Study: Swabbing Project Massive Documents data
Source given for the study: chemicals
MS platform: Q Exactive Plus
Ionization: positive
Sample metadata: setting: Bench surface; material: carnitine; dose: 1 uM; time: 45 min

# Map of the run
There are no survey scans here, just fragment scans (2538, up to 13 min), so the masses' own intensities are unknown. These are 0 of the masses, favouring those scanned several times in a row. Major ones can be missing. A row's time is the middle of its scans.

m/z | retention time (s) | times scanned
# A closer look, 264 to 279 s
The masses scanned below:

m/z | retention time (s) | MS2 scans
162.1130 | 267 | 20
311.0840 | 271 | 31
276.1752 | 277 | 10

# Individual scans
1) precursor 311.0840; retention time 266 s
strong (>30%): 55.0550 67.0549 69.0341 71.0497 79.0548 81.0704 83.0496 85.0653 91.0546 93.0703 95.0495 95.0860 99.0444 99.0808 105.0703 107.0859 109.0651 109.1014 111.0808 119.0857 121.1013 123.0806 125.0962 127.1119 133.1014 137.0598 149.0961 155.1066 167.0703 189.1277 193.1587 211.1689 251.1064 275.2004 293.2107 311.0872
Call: [M+H]+ of C12H14N4O4S; a weak lead is Sulfadimethoxine, COc1cc(NS(=O)(=O)c2ccc(N)cc2)nc(OC)n1 or something close to it. This scan alone may not settle the call. Confidence 0.51.
Peaks: 189.1277 C11H15N3+• | 167.0703 C9H11O3+ | 155.1066 C9H15O2+ | 149.0961 C10H13O+ | 137.0598 C8H9O2+ | 133.1014 C10H13+ | 125.0962 C8H13O+ | 119.0857 C9H11+ | 111.0808 C7H11O+ | 109.1014 C8H13+ | 109.0651 C7H9O+ | 107.0859 C8H11+ | 105.0703 C8H9+ | 99.0808 C6H11O+ | 99.0444 C5H7O2+ | 95.0860 C7H11+ | 95.0495 C6H7O+ | 93.0703 C7H9+ | 91.0546 C7H7+ | 85.0653 C5H9O+ | 83.0496 C5H7O+ | 81.0704 C6H9+ | 79.0548 C6H7+ | 71.0497 C4H7O+ | 69.0341 C4H5O+ | 67.0549 C5H7+ | 55.0550 C4H7+
Structure candidates for C12H14N4O4S [M+H]+, most likely first: 0.17 Sulfadimethoxine, COc1cc(NS(=O)(=O)c2ccc(N)cc2)nc(OC)n1 | 0.05 Sulfadoxine, COc1ncnc(NS(=O)(=O)c2ccc(N)cc2)c1OC | 0.78 not listed

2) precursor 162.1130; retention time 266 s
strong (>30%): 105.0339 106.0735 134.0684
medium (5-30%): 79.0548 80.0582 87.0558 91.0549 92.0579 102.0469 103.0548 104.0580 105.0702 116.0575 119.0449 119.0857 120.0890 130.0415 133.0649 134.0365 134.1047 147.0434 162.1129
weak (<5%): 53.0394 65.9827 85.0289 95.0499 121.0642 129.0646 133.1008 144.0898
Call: The ion is C7H16NO3+. This scan alone may not settle the call. Some main peaks are unassigned, so the spectrum may be mixed.

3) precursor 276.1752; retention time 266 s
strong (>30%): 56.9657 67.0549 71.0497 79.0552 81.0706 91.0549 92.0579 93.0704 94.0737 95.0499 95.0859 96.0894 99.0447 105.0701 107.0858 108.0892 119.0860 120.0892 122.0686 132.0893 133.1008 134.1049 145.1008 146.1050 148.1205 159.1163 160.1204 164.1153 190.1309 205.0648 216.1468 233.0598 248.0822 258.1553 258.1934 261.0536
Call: The ion is C20H22N+. This scan alone may not settle the call.

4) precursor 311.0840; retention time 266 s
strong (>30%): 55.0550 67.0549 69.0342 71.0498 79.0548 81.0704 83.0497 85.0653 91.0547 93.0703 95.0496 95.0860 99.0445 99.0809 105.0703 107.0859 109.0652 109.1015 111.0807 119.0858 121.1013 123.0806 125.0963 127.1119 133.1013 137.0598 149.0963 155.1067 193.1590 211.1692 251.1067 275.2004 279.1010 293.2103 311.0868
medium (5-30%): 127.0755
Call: [M+H]+ of C12H14N4O4S; a weak lead is Sulfadimethoxine, COc1cc(NS(=O)(=O)c2ccc(N)cc2)nc(OC)n1 or something close to it. This scan alone may not settle the call. Confidence 0.52.
Peaks: 155.1067 C9H15O2+ | 149.0963 C10H13O+ | 137.0598 C8H9O2+ | 133.1013 C10H13+ | 127.0755 C7H11O2+ | 125.0963 C8H13O+ | 119.0858 C9H11+ | 111.0807 C7H11O+ | 109.1015 C8H13+ | 109.0652 C7H9O+ | 107.0859 C8H11+ | 105.0703 C8H9+ | 99.0809 C6H11O+ | 99.0445 C5H7O2+ | 95.0860 C7H11+ | 95.0496 C6H7O+ | 93.0703 C7H9+ | 91.0547 C7H7+ | 85.0653 C5H9O+ | 83.0497 C5H7O+ | 81.0704 C6H9+ | 79.0548 C6H7+ | 71.0498 C4H7O+ | 69.0342 C4H5O+ | 67.0549 C5H7+ | 55.0550 C4H7+
Structure candidates for C12H14N4O4S [M+H]+, most likely first: 0.20 Sulfadimethoxine, COc1cc(NS(=O)(=O)c2ccc(N)cc2)nc(OC)n1 | 0.06 Sulfadoxine, COc1ncnc(NS(=O)(=O)c2ccc(N)cc2)c1OC | 0.74 not listed

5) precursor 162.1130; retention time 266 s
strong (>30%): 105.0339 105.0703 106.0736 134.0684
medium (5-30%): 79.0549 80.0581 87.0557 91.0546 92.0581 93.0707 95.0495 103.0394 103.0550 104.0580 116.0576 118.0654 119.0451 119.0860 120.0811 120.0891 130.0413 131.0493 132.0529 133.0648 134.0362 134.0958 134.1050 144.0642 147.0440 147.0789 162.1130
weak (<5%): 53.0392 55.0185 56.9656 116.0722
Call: The ion is C7H16NO3+. This scan alone may not settle the call. Some main peaks are unassigned, so the spectrum may be mixed.

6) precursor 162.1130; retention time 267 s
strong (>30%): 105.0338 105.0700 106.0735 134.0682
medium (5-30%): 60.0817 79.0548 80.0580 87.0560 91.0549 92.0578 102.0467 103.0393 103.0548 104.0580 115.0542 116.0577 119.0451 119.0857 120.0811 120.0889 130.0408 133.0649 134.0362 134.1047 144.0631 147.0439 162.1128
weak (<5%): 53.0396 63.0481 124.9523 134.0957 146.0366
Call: The ion is C7H16NO3+. This scan alone may not settle the call. Some main peaks are unassigned, so the spectrum may be mixed.

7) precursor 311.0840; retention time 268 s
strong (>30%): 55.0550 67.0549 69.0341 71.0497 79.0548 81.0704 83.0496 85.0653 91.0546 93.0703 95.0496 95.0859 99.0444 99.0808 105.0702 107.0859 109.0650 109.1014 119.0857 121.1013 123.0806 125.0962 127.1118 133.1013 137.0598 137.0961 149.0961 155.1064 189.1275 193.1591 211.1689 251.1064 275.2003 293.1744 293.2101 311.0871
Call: [M+H]+ of C12H14N4O4S; a weak lead is Sulfadimethoxine, COc1cc(NS(=O)(=O)c2ccc(N)cc2)nc(OC)n1 or something close to it. This scan alone may not settle the call. Confidence 0.62.
Peaks: 189.1275 C11H15N3+• | 155.1064 C9H15O2+ | 149.0961 C10H13O+ | 137.0961 C9H13O+ | 137.0598 C8H9O2+ | 133.1013 C10H13+ | 125.0962 C8H13O+ | 119.0857 C9H11+ | 109.1014 C8H13+ | 109.0650 C7H9O+ | 107.0859 C8H11+ | 105.0702 C8H9+ | 99.0808 C6H11O+ | 99.0444 C5H7O2+ | 95.0859 C7H11+ | 95.0496 C6H7O+ | 93.0703 C7H9+ | 91.0546 C7H7+ | 85.0653 C5H9O+ | 83.0496 C5H7O+ | 81.0704 C6H9+ | 79.0548 C6H7+ | 71.0497 C4H7O+ | 69.0341 C4H5O+ | 67.0549 C5H7+ | 55.0550 C4H7+
Structure candidates for C12H14N4O4S [M+H]+, most likely first: 0.24 Sulfadimethoxine, COc1cc(NS(=O)(=O)c2ccc(N)cc2)nc(OC)n1 | 0.07 Sulfadoxine, COc1ncnc(NS(=O)(=O)c2ccc(N)cc2)c1OC | 0.03 sulphamoprine, COc1cc(OC)nc(NS(=O)(=O)c2ccc(N)cc2)n1 | 0.66 not listed

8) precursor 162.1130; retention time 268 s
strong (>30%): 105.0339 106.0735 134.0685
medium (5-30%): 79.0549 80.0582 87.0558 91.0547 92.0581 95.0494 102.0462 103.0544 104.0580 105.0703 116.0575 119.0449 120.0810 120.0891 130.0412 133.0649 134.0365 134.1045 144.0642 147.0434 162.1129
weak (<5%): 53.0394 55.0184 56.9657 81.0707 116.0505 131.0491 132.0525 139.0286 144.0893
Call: The ion is C7H16NO3+. This scan alone may not settle the call. Some main peaks are unassigned, so the spectrum may be mixed.

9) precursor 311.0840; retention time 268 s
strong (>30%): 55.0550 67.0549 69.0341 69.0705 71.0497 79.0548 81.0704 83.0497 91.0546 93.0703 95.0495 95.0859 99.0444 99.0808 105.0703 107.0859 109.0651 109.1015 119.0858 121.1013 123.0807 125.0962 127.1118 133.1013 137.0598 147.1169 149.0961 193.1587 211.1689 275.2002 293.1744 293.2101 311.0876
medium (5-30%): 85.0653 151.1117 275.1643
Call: [M+H]+ of C12H14N4O4S; a weak lead is Sulfadimethoxine, COc1cc(NS(=O)(=O)c2ccc(N)cc2)nc(OC)n1 or something close to it. This scan alone may not settle the call. Confidence 0.61.
Peaks: 151.1117 C10H15O+ | 149.0961 C10H13O+ | 137.0598 C8H9O2+ | 133.1013 C10H13+ | 125.0962 C8H13O+ | 119.0858 C9H11+ | 109.1015 C8H13+ | 109.0651 C7H9O+ | 107.0859 C8H11+ | 105.0703 C8H9+ | 99.0808 C6H11O+ | 99.0444 C5H7O2+ | 95.0859 C7H11+ | 95.0495 C6H7O+ | 93.0703 C7H9+ | 91.0546 C7H7+ | 85.0653 C5H9O+ | 83.0497 C5H7O+ | 81.0704 C6H9+ | 79.0548 C6H7+ | 71.0497 C4H7O+ | 69.0705 C5H9+ | 69.0341 C4H5O+ | 67.0549 C5H7+ | 55.0550 C4H7+
Structure candidates for C12H14N4O4S [M+H]+, most likely first: 0.24 Sulfadimethoxine, COc1cc(NS(=O)(=O)c2ccc(N)cc2)nc(OC)n1 | 0.07 Sulfadoxine, COc1ncnc(NS(=O)(=O)c2ccc(N)cc2)c1OC | 0.03 sulphamoprine, COc1cc(OC)nc(NS(=O)(=O)c2ccc(N)cc2)n1 | 0.66 not listed

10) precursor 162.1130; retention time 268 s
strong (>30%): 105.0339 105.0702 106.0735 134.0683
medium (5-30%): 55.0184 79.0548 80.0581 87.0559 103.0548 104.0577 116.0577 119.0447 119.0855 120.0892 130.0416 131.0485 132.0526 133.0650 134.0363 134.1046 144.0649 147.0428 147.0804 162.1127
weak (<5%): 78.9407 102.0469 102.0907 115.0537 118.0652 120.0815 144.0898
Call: The ion is C7H16NO3+. This scan alone may not settle the call. Some main peaks are unassigned, so the spectrum may be mixed.

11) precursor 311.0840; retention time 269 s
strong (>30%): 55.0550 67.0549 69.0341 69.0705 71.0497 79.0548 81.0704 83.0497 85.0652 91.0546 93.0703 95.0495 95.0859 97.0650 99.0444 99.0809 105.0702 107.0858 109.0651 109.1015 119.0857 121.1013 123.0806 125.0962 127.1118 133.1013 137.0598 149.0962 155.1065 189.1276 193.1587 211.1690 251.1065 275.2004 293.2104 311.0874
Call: Ranked ion formulas (unconfirmed): C18H16O3P+ 0.36; C19H16ClO2+ 0.35. Small ions: 119.0857 C9H11+, 109.1015 C8H13+, 107.0858 C8H11+, 105.0702 C8H9+, 95.0859 C7H11+, 93.0703 C7H9+, 91.0546 C7H7+, 81.0704 C6H9+, 79.0548 C6H7+, 71.0497 C4H7O+, 69.0705 C5H9+, 69.0341 C4H5O+, 67.0549 C5H7+, 55.0550 C4H7+. Often a marker: 91.0546 (benzyl or tropylium); isomers are possible.

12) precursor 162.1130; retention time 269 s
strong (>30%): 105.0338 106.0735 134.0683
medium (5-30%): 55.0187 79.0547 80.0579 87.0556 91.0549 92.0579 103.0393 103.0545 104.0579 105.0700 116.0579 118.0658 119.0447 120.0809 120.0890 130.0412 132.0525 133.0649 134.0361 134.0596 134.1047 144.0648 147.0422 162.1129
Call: The ion is C7H16NO3+. This scan alone may not settle the call. Some main peaks are unassigned, so the spectrum may be mixed.

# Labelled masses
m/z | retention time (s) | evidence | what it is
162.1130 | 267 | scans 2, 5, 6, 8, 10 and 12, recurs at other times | probably C7H16NO3+ (the spectrum may be mixed) (perhaps background, or a peak's tail)
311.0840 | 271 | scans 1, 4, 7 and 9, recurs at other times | tentatively Sulfadimethoxine or an isomer, C12H14N4O4S [M+H]+, often an added standard (perhaps background, or a peak's tail)
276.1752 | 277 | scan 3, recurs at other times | probably C20H22N+ (perhaps background, or a peak's tail)